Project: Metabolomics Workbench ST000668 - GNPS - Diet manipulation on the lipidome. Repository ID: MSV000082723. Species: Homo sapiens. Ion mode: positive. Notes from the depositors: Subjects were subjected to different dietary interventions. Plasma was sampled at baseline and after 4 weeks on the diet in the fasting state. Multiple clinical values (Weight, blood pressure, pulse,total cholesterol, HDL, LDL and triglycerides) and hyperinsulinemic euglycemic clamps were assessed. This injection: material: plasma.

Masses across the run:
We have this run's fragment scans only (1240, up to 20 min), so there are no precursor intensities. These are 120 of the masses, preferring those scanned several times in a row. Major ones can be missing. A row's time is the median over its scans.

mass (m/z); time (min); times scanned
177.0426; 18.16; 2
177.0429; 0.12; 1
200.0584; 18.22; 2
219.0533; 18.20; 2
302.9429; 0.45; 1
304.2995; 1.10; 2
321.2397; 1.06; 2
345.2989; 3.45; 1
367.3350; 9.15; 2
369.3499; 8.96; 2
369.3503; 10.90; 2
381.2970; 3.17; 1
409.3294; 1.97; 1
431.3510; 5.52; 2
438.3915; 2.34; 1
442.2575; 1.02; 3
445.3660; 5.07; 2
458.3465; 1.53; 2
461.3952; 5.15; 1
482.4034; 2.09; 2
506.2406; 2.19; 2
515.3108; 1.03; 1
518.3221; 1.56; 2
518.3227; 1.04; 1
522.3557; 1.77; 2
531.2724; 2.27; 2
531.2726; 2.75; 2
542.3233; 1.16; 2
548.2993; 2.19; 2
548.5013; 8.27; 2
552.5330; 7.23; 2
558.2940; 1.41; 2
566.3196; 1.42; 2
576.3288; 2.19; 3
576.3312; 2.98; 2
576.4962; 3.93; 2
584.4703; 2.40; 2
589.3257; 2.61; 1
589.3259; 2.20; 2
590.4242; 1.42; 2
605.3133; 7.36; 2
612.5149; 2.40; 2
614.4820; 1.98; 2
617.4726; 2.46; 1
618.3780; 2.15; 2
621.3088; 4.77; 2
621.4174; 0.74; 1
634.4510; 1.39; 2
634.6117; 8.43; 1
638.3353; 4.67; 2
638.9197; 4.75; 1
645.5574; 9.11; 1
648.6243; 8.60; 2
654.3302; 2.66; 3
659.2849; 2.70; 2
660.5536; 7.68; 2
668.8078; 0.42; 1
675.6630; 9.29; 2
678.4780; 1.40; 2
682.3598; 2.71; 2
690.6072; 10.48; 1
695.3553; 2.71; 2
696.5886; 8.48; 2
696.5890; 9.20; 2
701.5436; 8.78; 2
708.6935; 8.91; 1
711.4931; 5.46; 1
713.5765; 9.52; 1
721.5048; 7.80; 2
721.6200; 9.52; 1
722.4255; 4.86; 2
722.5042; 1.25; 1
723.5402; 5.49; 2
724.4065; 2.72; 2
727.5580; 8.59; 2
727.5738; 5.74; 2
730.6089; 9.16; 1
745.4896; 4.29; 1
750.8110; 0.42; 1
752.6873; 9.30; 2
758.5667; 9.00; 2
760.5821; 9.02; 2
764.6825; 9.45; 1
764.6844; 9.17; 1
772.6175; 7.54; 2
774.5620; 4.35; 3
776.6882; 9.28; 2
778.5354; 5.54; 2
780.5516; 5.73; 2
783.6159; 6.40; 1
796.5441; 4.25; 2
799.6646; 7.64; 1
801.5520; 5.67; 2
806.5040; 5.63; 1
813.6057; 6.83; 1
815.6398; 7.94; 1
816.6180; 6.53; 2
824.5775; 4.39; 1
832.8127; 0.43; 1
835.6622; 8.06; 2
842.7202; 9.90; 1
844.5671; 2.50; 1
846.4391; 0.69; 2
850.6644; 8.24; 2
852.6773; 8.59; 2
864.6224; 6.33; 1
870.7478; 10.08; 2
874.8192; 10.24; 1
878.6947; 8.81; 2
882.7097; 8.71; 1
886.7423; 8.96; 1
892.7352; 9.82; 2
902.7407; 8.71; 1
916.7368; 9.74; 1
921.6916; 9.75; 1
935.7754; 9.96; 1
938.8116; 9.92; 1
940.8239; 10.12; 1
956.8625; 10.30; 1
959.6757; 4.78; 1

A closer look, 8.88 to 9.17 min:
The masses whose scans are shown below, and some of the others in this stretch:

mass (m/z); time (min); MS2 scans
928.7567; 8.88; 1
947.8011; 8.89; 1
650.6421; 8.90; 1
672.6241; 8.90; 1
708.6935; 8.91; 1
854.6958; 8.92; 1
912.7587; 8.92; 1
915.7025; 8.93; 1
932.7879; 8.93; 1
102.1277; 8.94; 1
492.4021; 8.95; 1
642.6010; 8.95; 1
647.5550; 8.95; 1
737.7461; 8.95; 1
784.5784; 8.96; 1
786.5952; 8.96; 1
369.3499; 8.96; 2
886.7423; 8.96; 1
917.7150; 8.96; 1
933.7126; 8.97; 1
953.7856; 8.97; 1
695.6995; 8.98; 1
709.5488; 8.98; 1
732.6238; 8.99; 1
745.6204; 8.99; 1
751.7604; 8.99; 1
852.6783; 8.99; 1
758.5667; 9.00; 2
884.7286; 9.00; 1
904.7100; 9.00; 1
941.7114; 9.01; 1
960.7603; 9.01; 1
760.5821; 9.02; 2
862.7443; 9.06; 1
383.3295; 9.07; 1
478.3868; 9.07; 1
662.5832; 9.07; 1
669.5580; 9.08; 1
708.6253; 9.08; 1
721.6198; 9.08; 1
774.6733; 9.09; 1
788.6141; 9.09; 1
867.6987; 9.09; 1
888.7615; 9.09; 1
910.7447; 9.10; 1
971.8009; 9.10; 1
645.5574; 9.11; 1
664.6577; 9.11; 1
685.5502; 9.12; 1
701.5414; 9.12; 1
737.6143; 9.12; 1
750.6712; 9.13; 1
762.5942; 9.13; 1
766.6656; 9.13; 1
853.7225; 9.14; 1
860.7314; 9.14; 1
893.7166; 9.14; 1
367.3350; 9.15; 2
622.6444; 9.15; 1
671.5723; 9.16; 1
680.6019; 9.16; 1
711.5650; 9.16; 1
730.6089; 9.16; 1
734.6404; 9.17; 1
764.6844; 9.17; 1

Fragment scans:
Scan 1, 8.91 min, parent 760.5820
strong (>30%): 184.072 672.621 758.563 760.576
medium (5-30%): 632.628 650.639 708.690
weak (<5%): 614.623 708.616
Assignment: PC 34:1, C42H82NO8P, [M+H]+; phosphatidylcholine by its class-specific fragments.
Annotated peaks:
  184.072 C5H15NO4P+
  760.576 precursor

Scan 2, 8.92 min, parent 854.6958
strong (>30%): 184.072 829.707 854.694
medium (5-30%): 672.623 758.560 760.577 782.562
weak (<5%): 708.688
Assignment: Ion formula probably C50H97NO7P+. Much of the strong signal is not assigned to this ion.

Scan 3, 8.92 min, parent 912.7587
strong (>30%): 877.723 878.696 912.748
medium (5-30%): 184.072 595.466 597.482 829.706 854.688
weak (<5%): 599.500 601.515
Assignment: The ion is C57H102NO7+. This scan alone may not settle the call.

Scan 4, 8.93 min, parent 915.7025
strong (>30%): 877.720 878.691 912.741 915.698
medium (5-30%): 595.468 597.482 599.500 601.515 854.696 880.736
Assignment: The ion is C57H96NaO7+. Another ion of the same compound would help confirm this. Much of the strong signal is not assigned to this ion.

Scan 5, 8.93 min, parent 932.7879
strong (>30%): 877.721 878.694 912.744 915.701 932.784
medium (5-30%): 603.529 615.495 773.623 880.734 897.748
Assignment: The ion is C57H106NO8+. Much of the strong signal is not assigned to this ion.

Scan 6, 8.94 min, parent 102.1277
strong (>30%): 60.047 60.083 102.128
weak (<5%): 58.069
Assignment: Ion formula probably C6H16N+.

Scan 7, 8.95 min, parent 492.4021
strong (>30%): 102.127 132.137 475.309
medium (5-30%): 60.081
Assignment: Ion formula probably C30H54NO4+. This scan alone may not settle the call. Confidence 0.78.

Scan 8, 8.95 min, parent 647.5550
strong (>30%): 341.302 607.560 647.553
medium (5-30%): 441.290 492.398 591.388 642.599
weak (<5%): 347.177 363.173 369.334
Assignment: Ion formula probably C39H76NaO5+.
Annotated peaks:
  341.302 C21H41O3+
  647.553 precursor

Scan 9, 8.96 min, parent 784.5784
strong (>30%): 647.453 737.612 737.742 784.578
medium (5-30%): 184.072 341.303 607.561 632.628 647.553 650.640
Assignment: Tentatively the lipid PC 36:3 (C44H82NO8P, [M+H]+). This scan alone may not settle the call. Confidence 0.62.
Annotated peaks:
  184.072 C5H15NO4P+
  341.303 C21H41O3+
  607.561 C39H75O4+ loss of C5H8NO4P
  647.553 C41H76O3P+ loss of C3H7NO5
  784.578 precursor

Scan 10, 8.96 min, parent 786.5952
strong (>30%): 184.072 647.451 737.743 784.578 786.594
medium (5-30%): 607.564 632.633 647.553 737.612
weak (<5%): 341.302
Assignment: Level 3: PC 36:2 | C44H84NO8P | [M+H]+. Only the total of carbons and double bonds is known.
Annotated peaks:
  184.072 C5H15NO4P+
  341.302 C21H41O3+
  607.564 C39H75O4+ loss of C5H10NO4P
  632.633 C42H82NO2+ loss of C2H3O6P
  647.553 C41H76O3P+ loss of C3H9NO5
  786.594 precursor

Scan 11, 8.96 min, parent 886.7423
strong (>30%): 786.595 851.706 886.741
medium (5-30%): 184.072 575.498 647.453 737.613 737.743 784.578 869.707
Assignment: Ion formula probably C55H100NO7+. This scan alone may not settle the call.

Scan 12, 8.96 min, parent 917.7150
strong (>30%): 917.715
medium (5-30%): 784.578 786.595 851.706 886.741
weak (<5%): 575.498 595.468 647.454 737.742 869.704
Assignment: The ion is C57H98NaO7+. Another ion of the same compound would help confirm this.

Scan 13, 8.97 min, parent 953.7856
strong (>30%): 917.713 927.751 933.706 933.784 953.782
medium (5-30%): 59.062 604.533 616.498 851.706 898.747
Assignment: Ion formula probably C59H105N2O7+. Another ion of the same compound would help confirm this. Much of the strong signal is not assigned to this ion.

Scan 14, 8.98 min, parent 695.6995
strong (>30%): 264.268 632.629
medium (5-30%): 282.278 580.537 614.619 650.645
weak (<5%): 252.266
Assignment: Ion formula probably C44H91N2O3+. Confidence 0.69.
Annotated peaks:
  252.266 C17H34N+
  264.268 C18H34N+
  282.278 C18H36NO+
  614.619 C42H80NO+
  632.629 C42H82NO2+
  650.645 C42H84NO3+ loss of C2H7N

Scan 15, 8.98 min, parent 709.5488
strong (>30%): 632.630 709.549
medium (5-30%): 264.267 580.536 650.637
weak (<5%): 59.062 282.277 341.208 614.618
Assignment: The ion is C47H74NaO3+. Another ion of the same compound would help confirm this.

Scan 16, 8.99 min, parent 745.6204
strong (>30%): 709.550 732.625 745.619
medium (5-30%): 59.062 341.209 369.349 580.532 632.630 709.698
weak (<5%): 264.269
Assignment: Ion formula probably C42H86N2O6P+. This scan alone may not settle the call. Much of the strong signal is not assigned to this ion.

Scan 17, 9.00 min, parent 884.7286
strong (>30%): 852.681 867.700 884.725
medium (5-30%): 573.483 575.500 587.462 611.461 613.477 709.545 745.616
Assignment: Ion C55H98NO7+, likely [M+NH4]+ of C55H94O7; structure open. Confidence 0.90. Likely class: Glycerolipids. This scan alone may not settle the call.
Annotated peaks:
  573.483 C37H65O4+
  575.500 C37H67O4+
  587.462 C37H63O5+
  611.461 C39H63O5+
  613.477 C39H65O5+
  745.616 C46H83NO6+•
  852.681 C54H92O7+•
  867.700 C55H95O7+ loss of NH3
  884.725 precursor

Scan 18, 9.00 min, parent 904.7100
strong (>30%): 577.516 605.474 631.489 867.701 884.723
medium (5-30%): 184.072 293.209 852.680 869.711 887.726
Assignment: Ion formula probably C54H99NO7P+. This scan alone may not settle the call.

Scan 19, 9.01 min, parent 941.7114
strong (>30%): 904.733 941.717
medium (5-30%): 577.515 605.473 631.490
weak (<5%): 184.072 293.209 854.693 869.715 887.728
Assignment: Ion formula probably C59H98NaO7+. Another ion of the same compound would help confirm this.

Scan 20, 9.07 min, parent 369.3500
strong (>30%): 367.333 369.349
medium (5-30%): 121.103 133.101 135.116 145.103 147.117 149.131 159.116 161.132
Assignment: The ion is C27H45+. Confidence 1.00. Likely class: Steroids and steroid derivatives. Possibly formed in the source.
Annotated peaks:
  133.101 C10H13+
  135.116 C10H15+
  147.117 C11H15+
  149.131 C11H17+
  159.116 C12H15+
  161.132 C12H17+
  369.349 precursor

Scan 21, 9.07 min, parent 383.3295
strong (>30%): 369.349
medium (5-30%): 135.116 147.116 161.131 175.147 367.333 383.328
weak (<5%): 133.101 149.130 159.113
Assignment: The ion is C27H43O+. This scan alone may not settle the call. Much of the strong signal is not assigned to this ion.

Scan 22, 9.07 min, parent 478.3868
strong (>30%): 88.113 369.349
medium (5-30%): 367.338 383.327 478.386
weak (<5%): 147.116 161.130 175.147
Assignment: Ion formula probably C29H52NO4+. This scan alone may not settle the call.

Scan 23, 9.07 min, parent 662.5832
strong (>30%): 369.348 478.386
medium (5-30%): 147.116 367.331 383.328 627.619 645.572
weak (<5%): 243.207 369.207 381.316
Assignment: Level 3: CE 18:4 | C45H72O2 | [M+NH4]+.
Annotated peaks:
  147.116 C11H15+
  381.316 C27H41O+
  383.328 C27H43O+

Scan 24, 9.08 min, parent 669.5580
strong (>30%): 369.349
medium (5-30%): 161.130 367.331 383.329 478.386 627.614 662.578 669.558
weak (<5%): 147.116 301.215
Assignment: Ion C47H73O2+, likely [M+H]+ of C47H72O2; structure open. Confidence 0.74.
Annotated peaks:
  301.215 C20H29O2+
  369.349 C27H45+
  383.329 C27H43O+
  669.558 precursor
Possible structures for C47H72O2 [M+H]+ (probability):
  CC(C=CC1=C(C)CCCC1(C)C)=CC=CC(C)=CC(=O)OC1CCC2(C)C(=CCC3C2CCC2(C)C(C(C)CCCC(C)C)CCC32)C1: 25%
  CC(C=CC1=C(C)CCCC1(C)C)=CC=CC(C)=CC(=O)OC1CCC2(C)C(=CCC3C4CC(C(C)CCCC(C)C)CC4(C)CCC32)C1: 11%
  none of these: 64%

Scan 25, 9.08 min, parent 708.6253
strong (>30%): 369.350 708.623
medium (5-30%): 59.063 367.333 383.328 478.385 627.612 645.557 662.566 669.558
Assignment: Ion C47H82NO3+, likely [M+NH4]+ of C47H78O3; structure open. Confidence 0.82. Likely class: Steroids and steroid derivatives.
Annotated peaks:
  367.333 C27H43+
  369.350 C27H45+
  383.328 C27H43O+
  645.557 C45H73O2+
  708.623 precursor

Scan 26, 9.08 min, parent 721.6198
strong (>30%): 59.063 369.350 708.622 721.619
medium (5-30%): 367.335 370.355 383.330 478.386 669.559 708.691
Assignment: Ion formula probably C47H81N2O3+. Another ion of the same compound would help confirm this.

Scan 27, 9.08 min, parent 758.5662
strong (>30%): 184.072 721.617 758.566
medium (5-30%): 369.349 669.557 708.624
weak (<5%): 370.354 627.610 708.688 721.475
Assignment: Fragments are those of a phosphatidylcholine. Mass fits PC 34:2, C42H80NO8P, as [M+H]+.
Annotated peaks:
  184.072 C5H15NO4P+
  369.349 C27H45+
  669.557 C40H78O5P+ loss of C2H3NO3
  758.566 precursor

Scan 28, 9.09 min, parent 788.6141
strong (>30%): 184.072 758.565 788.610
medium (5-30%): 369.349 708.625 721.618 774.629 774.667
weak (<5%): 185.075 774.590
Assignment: phosphatidylcholine; PC 36:1; C44H86NO8P; [M+H]+. Only the total of carbons and double bonds is known.
Annotated peaks:
  184.072 C5H15NO4P+
  369.349 C27H45+
  758.565 C42H81NO8P+ loss of C2H6
  788.610 precursor

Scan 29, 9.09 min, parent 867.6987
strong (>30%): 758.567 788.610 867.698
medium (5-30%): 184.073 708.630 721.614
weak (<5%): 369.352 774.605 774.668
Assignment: The ion is C53H96NaO7+. Another ion of the same compound would help confirm this. Much of the strong signal is not assigned to this ion.

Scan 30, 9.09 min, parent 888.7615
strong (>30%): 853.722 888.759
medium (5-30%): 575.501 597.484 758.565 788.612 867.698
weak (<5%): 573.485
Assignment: Ion C55H102NO7+, likely [M+NH4]+ of C55H98O7; structure open. Confidence 0.97. Likely class: Glycerolipids.
Annotated peaks:
  573.485 C37H65O4+
  575.501 C37H67O4+
  853.722 C55H97O6+ loss of H2O + NH3
  888.759 precursor

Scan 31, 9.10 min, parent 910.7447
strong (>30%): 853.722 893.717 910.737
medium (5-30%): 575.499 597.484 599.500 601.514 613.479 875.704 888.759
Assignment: Losses from the precursor: NH3 to 893.717, H2O + NH3 to 875.704.

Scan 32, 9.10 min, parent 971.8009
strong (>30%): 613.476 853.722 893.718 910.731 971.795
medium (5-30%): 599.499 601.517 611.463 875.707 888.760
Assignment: Ion formula probably C62H108NaO6+.

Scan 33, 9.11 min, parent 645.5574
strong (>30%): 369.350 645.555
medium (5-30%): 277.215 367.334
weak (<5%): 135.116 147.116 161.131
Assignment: Comes out with scan 23, and the two masses fit one molecule, C45H72O2, as [M+NH4]+ there and [M+H]+ here. Tentatively the lipid CE 18:4 (C45H72O2, [M+H]+). Confidence 0.60.
Annotated peaks:
  147.116 C11H15+
  161.131 C12H17+
  277.215 C18H29O2+
  367.334 C27H43+
  369.350 C27H45+
  645.555 precursor

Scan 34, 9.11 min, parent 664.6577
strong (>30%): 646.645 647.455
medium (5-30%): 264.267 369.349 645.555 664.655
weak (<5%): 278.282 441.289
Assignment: The ion is C43H86NO3+. This scan alone may not settle the call. Much of the strong signal is not assigned to this ion.

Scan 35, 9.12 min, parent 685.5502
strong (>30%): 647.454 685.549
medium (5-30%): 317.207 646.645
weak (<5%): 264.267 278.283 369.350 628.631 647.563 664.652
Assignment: Ion formula probably C45H74NaO3+. This scan alone may not settle the call.

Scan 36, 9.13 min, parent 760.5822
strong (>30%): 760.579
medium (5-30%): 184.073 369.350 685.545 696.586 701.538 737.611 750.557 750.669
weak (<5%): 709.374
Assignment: Lipid: PC 34:1 (C42H82NO8P, [M+H]+). Sum composition; the individual chains are not resolved.
Annotated peaks:
  184.073 C5H15NO4P+
  369.350 C27H45+
  760.579 precursor

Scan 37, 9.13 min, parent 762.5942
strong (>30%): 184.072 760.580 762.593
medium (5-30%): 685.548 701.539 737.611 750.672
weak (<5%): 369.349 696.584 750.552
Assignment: Ion formula probably C42H85NO8P+.

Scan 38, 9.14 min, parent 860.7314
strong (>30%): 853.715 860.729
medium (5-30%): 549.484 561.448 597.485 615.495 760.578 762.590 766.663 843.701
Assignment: The ion is C53H98NO7+. This scan alone may not settle the call. Much of the strong signal is not assigned to this ion.

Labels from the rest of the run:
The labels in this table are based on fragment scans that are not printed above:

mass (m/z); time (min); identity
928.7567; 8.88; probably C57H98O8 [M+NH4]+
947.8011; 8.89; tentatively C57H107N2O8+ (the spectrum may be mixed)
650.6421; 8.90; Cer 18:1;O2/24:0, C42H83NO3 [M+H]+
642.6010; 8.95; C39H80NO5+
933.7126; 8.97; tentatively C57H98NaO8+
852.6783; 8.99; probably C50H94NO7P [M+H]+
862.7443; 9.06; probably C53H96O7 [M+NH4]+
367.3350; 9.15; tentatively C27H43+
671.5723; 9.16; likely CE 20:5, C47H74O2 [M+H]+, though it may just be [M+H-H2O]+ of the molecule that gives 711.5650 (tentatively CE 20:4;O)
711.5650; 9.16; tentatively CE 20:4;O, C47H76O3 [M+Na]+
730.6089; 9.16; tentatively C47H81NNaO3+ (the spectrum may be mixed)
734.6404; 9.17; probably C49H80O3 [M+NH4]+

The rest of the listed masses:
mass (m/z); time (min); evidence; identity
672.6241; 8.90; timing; probably [M+Na]+ of the molecule that gives 650.6421 (Cer 18:1;O2/24:0)
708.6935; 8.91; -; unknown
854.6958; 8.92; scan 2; tentatively C50H97NO7P+ (the spectrum may be mixed)
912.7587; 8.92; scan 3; probably C57H102NO7+
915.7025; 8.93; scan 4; probably C57H96NaO7+ (the spectrum may be mixed)
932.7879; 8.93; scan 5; probably C57H106NO8+ (the spectrum may be mixed)
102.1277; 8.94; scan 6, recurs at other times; tentatively C6H16N+ (perhaps background, or a peak's tail)
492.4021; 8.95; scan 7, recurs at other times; tentatively C30H54NO4+ (perhaps background, or a peak's tail)
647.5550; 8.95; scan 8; tentatively C39H76NaO5+
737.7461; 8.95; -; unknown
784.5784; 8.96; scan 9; tentatively PC 36:3, C44H82NO8P [M+H]+
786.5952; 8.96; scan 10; PC 36:2, C44H84NO8P [M+H]+
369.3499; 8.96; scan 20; C27H45+
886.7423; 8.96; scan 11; tentatively C55H100NO7+
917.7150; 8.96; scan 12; probably C57H98NaO7+
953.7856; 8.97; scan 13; tentatively C59H105N2O7+ (the spectrum may be mixed)
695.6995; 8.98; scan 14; tentatively C44H91N2O3+
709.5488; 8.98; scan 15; probably C47H74NaO3+
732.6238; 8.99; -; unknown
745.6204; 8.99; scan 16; tentatively C42H86N2O6P+ (the spectrum may be mixed)
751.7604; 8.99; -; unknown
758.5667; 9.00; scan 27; PC 34:2, C42H80NO8P [M+H]+
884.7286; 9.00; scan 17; probably C55H94O7 [M+NH4]+
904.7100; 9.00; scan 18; tentatively C54H99NO7P+
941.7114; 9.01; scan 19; tentatively C59H98NaO7+
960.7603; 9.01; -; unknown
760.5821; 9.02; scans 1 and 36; PC 34:1, C42H82NO8P [M+H]+
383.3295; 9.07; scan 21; probably C27H43O+ (the spectrum may be mixed)
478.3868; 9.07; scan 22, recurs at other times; tentatively C29H52NO4+ (perhaps background, or a peak's tail)
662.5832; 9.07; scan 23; CE 18:4, C45H72O2 [M+NH4]+
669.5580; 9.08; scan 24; probably C47H72O2 [M+H]+
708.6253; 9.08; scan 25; probably C47H78O3 [M+NH4]+
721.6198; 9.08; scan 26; tentatively C47H81N2O3+
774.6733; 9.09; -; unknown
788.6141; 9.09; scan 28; PC 36:1, C44H86NO8P [M+H]+
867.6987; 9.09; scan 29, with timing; probably [M+Na]+ of the molecule that gives 862.7443 (C53H96O7)
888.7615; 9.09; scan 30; probably C55H98O7 [M+NH4]+
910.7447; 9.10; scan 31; unknown
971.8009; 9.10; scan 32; tentatively C62H108NaO6+
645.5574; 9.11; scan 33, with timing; probably [M+H]+ of the molecule that gives 662.5832 (CE 18:4)
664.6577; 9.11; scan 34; probably C43H86NO3+ (the spectrum may be mixed)
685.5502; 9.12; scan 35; tentatively C45H74NaO3+
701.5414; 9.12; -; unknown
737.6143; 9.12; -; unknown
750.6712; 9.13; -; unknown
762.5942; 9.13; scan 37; tentatively C42H85NO8P+
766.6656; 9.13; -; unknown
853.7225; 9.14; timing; probably [M+H-H2O]+ of the molecule that gives 888.7615 (C55H98O7)
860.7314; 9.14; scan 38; probably C53H98NO7+ (the spectrum may be mixed)
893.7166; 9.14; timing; probably [M+Na]+ of the molecule that gives 888.7615 (C55H98O7)
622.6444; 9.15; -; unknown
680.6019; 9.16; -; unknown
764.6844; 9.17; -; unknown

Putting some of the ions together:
- At 8.90 min, 2 masses probably come from one molecule, Cer 18:1;O2/24:0 (C42H83NO3): 650.6421 [M+H]+ and 672.6241 [M+Na]+.
- At 9.06 min, 2 masses probably come from one molecule, C53H96O7: 862.7443 [M+NH4]+ and 867.6987 [M+Na]+.
- At 9.07 min, 2 masses probably come from one molecule, CE 18:4 (C45H72O2): 662.5832 [M+NH4]+ and 645.5574 [M+H]+.
- At 9.09 min, 3 masses probably come from one molecule, C55H98O7: 888.7615 [M+NH4]+, 893.7166 [M+Na]+ and 853.7225 [M+H-H2O]+.